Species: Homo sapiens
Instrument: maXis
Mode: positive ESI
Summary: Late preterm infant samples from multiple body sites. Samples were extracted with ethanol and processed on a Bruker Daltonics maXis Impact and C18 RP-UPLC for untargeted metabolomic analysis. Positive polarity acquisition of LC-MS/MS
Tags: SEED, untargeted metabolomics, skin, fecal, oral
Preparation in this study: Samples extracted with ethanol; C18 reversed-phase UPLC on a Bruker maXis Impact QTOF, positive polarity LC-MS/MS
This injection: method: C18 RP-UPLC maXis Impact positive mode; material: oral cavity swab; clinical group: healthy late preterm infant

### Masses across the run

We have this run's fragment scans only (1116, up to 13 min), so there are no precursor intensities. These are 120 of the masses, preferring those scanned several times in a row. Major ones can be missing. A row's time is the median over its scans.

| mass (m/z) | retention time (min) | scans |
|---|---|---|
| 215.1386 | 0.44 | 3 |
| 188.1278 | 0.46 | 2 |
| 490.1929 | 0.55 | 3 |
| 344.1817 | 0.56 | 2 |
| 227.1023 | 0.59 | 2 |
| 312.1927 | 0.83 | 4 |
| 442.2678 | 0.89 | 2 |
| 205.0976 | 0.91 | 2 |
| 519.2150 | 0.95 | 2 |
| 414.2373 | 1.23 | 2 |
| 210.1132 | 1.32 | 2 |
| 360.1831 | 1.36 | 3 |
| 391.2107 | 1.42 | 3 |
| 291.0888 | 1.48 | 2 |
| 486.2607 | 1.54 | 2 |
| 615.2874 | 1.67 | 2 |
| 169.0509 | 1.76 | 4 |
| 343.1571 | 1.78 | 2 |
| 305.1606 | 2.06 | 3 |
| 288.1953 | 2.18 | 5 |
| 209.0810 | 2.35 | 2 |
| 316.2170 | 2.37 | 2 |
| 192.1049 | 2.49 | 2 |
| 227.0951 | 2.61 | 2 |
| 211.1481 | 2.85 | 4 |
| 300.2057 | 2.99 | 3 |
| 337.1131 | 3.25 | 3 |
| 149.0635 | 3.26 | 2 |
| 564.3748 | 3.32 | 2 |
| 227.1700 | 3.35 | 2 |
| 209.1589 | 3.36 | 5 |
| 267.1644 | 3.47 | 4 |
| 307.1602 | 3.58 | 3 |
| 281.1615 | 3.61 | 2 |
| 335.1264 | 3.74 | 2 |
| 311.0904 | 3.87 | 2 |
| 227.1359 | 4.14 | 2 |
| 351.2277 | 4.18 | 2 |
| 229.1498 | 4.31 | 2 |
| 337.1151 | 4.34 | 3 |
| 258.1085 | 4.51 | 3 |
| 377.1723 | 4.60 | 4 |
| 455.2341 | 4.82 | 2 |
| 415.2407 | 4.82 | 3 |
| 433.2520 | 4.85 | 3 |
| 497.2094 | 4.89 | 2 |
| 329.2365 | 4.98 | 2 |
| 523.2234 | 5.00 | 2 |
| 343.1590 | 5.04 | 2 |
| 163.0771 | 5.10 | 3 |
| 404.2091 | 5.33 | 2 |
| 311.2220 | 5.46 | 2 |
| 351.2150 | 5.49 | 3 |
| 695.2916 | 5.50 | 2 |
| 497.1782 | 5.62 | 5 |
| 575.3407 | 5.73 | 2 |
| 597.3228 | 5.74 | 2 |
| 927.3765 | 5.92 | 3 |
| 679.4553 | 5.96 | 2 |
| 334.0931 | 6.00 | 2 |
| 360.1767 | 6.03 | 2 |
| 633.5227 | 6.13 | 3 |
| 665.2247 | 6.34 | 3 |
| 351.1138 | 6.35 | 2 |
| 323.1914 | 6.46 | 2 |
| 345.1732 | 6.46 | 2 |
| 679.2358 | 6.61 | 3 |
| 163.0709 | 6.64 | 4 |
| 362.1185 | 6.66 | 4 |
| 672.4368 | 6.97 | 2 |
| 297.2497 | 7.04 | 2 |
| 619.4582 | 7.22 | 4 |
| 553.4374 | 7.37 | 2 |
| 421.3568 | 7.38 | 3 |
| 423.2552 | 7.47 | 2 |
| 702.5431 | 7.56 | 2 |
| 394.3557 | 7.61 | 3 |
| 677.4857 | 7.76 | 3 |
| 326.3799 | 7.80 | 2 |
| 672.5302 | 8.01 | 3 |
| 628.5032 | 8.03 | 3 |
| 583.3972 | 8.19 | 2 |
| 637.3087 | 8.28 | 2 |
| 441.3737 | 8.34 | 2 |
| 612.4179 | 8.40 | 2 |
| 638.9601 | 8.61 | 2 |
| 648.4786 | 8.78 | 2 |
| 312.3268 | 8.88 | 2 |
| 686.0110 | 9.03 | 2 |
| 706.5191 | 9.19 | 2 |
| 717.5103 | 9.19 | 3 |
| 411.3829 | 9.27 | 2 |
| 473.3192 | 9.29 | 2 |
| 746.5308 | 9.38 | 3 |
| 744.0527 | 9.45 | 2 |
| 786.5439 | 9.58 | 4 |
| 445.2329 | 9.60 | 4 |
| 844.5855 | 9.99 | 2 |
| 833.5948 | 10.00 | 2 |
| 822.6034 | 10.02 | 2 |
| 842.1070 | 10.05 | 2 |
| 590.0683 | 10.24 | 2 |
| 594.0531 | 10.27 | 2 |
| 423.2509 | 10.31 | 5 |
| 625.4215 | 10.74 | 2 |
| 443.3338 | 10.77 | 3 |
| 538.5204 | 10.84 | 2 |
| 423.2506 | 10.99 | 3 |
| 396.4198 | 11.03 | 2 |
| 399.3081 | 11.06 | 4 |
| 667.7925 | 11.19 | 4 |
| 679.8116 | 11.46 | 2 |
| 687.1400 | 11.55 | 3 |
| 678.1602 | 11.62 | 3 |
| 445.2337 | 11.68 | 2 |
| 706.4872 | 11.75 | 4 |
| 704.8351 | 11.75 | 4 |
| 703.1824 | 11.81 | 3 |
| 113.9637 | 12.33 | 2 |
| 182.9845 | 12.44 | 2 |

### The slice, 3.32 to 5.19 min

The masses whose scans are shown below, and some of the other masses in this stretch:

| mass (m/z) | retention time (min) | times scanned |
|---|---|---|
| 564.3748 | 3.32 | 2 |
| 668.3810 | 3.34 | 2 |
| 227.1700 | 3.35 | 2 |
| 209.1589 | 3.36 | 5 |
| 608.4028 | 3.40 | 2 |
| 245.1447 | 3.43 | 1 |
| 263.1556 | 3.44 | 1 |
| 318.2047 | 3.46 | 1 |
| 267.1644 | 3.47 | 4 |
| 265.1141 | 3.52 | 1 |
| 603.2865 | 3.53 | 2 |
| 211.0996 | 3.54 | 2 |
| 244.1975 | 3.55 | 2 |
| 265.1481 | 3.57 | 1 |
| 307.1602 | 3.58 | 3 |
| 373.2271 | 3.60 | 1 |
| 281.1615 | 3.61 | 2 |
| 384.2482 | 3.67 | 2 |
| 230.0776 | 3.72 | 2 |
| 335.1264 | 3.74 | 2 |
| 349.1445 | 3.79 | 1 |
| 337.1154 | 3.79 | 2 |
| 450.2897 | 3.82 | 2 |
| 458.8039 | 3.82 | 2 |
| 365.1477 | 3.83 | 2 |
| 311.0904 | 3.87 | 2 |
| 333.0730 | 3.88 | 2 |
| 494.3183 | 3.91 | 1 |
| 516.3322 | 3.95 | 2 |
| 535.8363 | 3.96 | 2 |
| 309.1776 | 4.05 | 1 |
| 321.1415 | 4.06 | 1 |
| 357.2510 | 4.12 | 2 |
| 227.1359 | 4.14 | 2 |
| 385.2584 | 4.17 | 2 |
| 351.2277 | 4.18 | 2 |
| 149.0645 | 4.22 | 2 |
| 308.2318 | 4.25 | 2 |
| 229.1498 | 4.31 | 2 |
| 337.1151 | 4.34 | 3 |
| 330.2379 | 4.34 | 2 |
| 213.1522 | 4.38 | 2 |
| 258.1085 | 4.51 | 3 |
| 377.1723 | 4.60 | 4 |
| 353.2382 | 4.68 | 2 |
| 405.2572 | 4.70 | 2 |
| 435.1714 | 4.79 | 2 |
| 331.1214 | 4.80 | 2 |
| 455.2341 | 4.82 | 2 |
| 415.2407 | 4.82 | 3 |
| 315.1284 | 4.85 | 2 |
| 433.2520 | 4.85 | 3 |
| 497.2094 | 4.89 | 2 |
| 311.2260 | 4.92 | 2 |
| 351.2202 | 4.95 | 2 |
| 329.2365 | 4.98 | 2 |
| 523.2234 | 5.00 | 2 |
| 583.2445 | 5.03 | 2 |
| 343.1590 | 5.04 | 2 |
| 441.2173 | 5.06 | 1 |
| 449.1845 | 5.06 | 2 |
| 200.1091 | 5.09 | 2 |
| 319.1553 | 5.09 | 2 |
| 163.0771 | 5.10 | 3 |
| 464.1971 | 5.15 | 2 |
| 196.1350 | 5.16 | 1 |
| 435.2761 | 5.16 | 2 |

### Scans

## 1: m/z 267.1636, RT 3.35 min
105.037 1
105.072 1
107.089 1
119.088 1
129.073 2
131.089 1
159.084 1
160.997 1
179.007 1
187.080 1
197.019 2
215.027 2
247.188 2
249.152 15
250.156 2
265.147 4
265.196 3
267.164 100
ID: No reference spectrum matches. Ranked ion formulas (unconfirmed): C12H27O4S+, score 0.43. Precursor loses H2O to 249.152.

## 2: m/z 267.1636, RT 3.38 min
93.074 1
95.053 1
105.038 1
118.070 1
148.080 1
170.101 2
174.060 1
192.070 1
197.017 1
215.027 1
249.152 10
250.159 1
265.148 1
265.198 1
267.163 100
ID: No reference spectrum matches. Ranked ion formulas (unconfirmed): C12H27O4S+, score 0.16. Precursor loses H2O to 249.152.

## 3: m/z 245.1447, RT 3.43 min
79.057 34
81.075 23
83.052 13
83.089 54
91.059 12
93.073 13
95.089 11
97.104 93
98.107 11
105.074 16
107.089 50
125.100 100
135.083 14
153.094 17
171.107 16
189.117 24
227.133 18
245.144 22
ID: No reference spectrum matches. No formula scored well. Precursor loses H2O to 227.133.

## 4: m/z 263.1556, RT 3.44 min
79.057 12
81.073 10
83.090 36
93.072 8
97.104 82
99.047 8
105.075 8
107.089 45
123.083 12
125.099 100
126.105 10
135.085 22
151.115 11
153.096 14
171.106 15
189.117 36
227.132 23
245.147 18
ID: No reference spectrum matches. No formula scored well. Precursor loses H2O to 245.147, 2 H2O to 227.132. Low-mass fragments fit 93.072 C7H9+.

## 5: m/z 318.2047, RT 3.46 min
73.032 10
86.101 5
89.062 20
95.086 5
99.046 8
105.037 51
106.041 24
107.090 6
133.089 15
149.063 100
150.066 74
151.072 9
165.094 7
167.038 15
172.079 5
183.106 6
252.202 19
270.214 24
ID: Ion formula C19H28NO3+; adduct and structure open. Some main peaks are unassigned, so the spectrum may be mixed.

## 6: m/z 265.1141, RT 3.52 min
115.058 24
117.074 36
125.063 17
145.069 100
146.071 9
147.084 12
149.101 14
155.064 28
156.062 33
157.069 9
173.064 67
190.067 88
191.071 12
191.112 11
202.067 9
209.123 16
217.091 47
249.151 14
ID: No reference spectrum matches. No formula scored well. Precursor loses C2H2O3 to 191.112.

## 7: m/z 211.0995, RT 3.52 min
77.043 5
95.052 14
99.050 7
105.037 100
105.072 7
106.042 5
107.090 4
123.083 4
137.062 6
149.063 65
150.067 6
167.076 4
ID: Best ion formula, uncertain: C11H15O4+. This scan alone may not settle the call. Some main peaks are unassigned, so the spectrum may be mixed.

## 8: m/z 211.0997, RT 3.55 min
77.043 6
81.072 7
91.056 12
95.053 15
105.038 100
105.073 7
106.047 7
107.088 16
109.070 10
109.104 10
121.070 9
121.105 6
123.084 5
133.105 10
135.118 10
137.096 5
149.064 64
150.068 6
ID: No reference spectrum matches. Ranked ion formulas (unconfirmed): C8H19O4S+, score 0.15. Low-mass fragments fit 135.118 C10H15+, 81.072 C6H9+.

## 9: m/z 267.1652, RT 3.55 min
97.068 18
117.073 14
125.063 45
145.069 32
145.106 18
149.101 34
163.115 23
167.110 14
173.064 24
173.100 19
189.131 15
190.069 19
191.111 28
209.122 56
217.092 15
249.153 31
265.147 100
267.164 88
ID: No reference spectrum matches. No formula scored well. Precursor loses H2O to 249.153.

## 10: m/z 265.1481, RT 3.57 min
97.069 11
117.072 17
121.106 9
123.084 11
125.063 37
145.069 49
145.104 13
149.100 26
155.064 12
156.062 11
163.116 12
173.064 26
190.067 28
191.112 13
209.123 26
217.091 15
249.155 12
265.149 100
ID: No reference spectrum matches. No formula scored well.

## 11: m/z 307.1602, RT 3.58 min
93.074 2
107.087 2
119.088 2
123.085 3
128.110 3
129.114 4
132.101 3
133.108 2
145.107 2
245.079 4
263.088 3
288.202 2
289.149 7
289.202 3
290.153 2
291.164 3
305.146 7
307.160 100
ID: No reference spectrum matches. No formula scored well. Precursor loses H2O to 289.149, C6H10O5 to 145.107. Low-mass fragments fit 107.087 C8H11+.

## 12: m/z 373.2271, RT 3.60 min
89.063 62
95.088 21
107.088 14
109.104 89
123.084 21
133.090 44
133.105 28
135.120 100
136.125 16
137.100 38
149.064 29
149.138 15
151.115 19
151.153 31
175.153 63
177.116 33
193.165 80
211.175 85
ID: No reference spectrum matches. No formula scored well. Precursor loses C6H10O5 to 211.175, C6H12O6 to 193.165. Low-mass fragments fit 149.138 C5H17N4O+.

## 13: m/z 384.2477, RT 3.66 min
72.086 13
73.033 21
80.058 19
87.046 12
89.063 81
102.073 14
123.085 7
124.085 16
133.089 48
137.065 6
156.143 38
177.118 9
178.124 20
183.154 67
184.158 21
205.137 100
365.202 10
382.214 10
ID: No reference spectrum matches. No formula scored well. Low-mass fragments fit 87.046 C4H7O2+.

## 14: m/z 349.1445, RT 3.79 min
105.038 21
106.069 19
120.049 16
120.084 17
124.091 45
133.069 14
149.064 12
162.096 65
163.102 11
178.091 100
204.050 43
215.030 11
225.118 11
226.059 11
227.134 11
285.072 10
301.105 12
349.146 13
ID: Best ion formula, uncertain: C20H22NaO4+. This ion alone may not settle the call. Some main peaks are unassigned, so the spectrum may be mixed.

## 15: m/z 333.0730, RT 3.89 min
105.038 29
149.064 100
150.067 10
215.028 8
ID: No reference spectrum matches. Ranked ion formulas (unconfirmed): C16H17N2O2S2+, score 0.51. Top candidate: [M+H]+ of C16H16N2O2S2. Assuming C16H17N2O2S2+: fragments: 215.028 C11H7N2OS+, 105.038 C4H9OS+.

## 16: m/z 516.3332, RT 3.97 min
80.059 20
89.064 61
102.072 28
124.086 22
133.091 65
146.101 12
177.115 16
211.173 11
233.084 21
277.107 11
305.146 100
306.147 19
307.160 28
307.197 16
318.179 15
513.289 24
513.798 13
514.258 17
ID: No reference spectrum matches. No formula scored well.

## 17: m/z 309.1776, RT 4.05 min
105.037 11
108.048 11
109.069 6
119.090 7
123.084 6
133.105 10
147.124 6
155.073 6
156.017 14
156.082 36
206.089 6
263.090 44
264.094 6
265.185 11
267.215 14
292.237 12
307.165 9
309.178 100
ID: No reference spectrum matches. No formula scored well. Precursor loses C6H10O5 to 147.124. Low-mass fragments fit 147.124 C5H15N4O+.

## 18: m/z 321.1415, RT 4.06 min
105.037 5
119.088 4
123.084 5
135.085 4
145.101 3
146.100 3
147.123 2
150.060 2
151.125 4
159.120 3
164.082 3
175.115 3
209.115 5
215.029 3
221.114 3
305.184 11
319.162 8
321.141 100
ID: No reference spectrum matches. No formula scored well. Low-mass fragments fit 151.125 C9H15N2+, 147.123 C5H15N4O+.

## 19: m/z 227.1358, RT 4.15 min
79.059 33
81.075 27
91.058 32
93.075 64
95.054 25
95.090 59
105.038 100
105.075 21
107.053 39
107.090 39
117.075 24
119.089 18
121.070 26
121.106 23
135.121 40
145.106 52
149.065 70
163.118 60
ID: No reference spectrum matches. No formula scored well. Precursor loses CH2O2 + H2O to 163.118.

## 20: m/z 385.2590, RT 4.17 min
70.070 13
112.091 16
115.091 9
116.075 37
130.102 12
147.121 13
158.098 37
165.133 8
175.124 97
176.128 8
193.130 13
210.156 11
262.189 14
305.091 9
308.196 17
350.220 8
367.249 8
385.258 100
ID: Likely formula C17H32N6O4 ([M+H]+, ion C17H33N6O4+). This scan alone may not settle the call. Confidence 0.70.
Peaks:
158.098: C11H12N+
175.124: C11H15N2+
193.130: C6H17N4O3+
210.156: C6H20N5O3+
308.196: C16H26N3O3+ (loss of CH7N3O)
350.220: C17H28N5O3+ (loss of H2O + NH3)
367.249: C17H31N6O3+ (loss of H2O)

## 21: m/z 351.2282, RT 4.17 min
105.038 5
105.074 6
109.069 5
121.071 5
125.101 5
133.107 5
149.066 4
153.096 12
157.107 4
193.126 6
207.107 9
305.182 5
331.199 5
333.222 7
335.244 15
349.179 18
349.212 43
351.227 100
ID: Best ion formula, uncertain: C19H31N2O4+. This ion alone may not settle the call.

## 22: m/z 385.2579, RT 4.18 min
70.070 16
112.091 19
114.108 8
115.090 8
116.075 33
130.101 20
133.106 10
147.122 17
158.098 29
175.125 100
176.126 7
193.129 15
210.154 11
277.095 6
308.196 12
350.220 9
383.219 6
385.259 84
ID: Likely formula C17H32N6O4 ([M+H]+, ion C17H33N6O4+). This scan alone may not settle the call. Confidence 0.72.
Peaks:
158.098: C11H12N+
175.125: C11H15N2+
193.129: C6H17N4O3+
308.196: C16H26N3O3+ (loss of CH7N3O)
350.220: C17H28N5O3+ (loss of H2O + NH3)
385.259: C17H33N6O4+ (precursor)

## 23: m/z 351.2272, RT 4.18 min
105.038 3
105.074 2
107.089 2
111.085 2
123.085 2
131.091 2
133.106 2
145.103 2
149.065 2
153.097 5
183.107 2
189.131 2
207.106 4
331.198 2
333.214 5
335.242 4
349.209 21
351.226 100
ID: Best ion formula, uncertain: C19H31N2O4+. This ion alone may not settle the call.

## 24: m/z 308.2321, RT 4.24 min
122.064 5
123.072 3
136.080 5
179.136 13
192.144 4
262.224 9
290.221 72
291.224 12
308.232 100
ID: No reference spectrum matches. Ranked ion formulas (unconfirmed): C17H30N3O2+, score 0.44. Precursor loses H2O to 290.221, CH2O2 to 262.224.

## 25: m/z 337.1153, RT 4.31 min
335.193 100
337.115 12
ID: Best ion formula, uncertain: C16H23ClNaO4+. This ion alone may not settle the call. Some main peaks are unassigned, so the spectrum may be mixed.

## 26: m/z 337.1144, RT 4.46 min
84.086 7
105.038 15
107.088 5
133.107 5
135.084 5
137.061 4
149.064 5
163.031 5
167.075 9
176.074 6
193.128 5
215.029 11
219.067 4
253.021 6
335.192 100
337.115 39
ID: Best ion formula, uncertain: C17H18N2NaO4+. This ion alone may not settle the call. Some main peaks are unassigned, so the spectrum may be mixed.

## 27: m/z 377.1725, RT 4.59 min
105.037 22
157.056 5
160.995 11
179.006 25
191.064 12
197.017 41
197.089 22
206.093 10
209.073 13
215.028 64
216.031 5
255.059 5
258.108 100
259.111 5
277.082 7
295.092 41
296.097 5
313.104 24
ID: Best ion formula, uncertain: C19H30KO5+. This ion alone may not settle the call. Some main peaks are unassigned, so the spectrum may be mixed.

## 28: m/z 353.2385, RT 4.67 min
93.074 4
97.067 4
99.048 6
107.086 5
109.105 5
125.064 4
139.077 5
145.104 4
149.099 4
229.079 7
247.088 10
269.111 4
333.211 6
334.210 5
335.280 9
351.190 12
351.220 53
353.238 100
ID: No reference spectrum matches. No formula scored well.

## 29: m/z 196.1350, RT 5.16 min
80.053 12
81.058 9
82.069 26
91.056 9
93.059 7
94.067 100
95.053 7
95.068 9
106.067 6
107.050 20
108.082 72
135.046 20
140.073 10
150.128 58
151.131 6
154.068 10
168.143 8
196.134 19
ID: Ion formula C11H18NO2+; adduct and structure open. This scan alone may not settle the call. Confidence 0.97.
Peaks:
91.056: C7H7+
94.067: C6H8N+
106.067: C7H8N+ (loss of C4H10O2)
107.050: C7H7O+ (loss of C4H11NO)
108.082: C7H10N+ (loss of C4H8O2)
150.128: C10H16N+ (loss of CH2O2)
196.134: C11H18NO2+ (precursor)

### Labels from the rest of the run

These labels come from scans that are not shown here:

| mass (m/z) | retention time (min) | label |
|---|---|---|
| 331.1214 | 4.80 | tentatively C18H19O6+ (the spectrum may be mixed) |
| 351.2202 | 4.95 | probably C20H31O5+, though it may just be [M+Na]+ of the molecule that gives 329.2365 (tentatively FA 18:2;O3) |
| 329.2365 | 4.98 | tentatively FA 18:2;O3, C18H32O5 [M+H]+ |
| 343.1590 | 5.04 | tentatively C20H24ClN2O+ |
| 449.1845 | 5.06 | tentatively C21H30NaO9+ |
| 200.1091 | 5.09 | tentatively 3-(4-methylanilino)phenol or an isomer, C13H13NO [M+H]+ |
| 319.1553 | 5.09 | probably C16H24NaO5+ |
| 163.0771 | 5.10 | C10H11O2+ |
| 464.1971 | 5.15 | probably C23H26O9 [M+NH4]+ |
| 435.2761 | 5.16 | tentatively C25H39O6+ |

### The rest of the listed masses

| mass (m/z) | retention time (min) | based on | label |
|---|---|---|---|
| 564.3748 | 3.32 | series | probably an ethoxylated polymer, one of a series with steps of C2H4O |
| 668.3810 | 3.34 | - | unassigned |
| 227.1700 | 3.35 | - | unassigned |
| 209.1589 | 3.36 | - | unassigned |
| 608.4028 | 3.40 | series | probably an ethoxylated polymer, one of a series with steps of C2H4O |
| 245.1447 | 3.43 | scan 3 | unassigned |
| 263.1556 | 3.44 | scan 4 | unassigned |
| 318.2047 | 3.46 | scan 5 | probably C19H28NO3+ (the spectrum may be mixed) |
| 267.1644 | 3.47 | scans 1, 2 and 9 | unassigned |
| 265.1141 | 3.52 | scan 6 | unassigned |
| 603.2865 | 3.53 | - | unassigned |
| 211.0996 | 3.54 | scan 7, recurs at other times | tentatively C11H15O4+ (the spectrum may be mixed) (perhaps background, or a peak's tail) |
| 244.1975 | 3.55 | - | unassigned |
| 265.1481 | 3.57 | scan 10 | unassigned |
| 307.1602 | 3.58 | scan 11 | unassigned |
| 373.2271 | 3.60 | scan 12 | unassigned |
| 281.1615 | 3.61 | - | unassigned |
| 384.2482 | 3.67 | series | probably an ethoxylated polymer, one of a series with steps of C2H4O |
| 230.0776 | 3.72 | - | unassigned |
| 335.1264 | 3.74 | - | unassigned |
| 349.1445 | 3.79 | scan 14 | tentatively C20H22NaO4+ (the spectrum may be mixed) |
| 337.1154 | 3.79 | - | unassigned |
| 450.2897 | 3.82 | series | probably an ethoxylated polymer, one of a series with steps of C2H4O |
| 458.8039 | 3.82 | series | probably an ethoxylated polymer, one of a series with steps of C2H4O |
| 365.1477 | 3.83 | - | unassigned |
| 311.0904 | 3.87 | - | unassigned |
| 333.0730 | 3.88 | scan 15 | unassigned |
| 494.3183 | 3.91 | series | probably an ethoxylated polymer, one of a series with steps of C2H4O |
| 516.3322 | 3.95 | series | probably an ethoxylated polymer, one of a series with steps of C2H4O |
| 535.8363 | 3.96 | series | probably an ethoxylated polymer, one of a series with steps of C2H4O |
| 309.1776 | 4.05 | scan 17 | unassigned |
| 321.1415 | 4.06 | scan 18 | unassigned |
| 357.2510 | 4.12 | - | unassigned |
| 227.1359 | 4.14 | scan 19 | unassigned |
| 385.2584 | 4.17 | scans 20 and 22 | probably C17H32N6O4 [M+H]+ |
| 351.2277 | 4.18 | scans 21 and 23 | tentatively C19H31N2O4+ |
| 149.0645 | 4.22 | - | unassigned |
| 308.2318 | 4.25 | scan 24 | unassigned |
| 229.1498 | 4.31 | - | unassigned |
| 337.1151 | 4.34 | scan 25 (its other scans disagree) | tentatively C16H23ClNaO4+ (the spectrum may be mixed) |
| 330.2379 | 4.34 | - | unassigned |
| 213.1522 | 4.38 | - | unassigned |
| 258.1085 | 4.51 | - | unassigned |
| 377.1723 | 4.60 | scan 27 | tentatively C19H30KO5+ (the spectrum may be mixed) |
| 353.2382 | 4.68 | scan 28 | unassigned |
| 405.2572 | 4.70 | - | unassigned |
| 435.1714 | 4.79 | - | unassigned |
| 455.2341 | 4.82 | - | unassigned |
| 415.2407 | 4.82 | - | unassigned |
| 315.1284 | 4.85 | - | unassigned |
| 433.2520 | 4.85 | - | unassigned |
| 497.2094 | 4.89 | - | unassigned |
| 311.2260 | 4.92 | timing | probably [M+H-H2O]+ of the molecule that gives 329.2365 (tentatively FA 18:2;O3) |
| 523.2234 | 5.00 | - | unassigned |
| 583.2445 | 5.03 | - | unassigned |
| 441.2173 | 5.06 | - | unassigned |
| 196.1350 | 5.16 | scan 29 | probably C11H18NO2+ |

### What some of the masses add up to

- At 4.98 min, 2 masses probably come from one molecule, tentatively FA 18:2;O3 (C18H32O5): 329.2365 [M+H]+ and 311.2260 [M+H-H2O]+.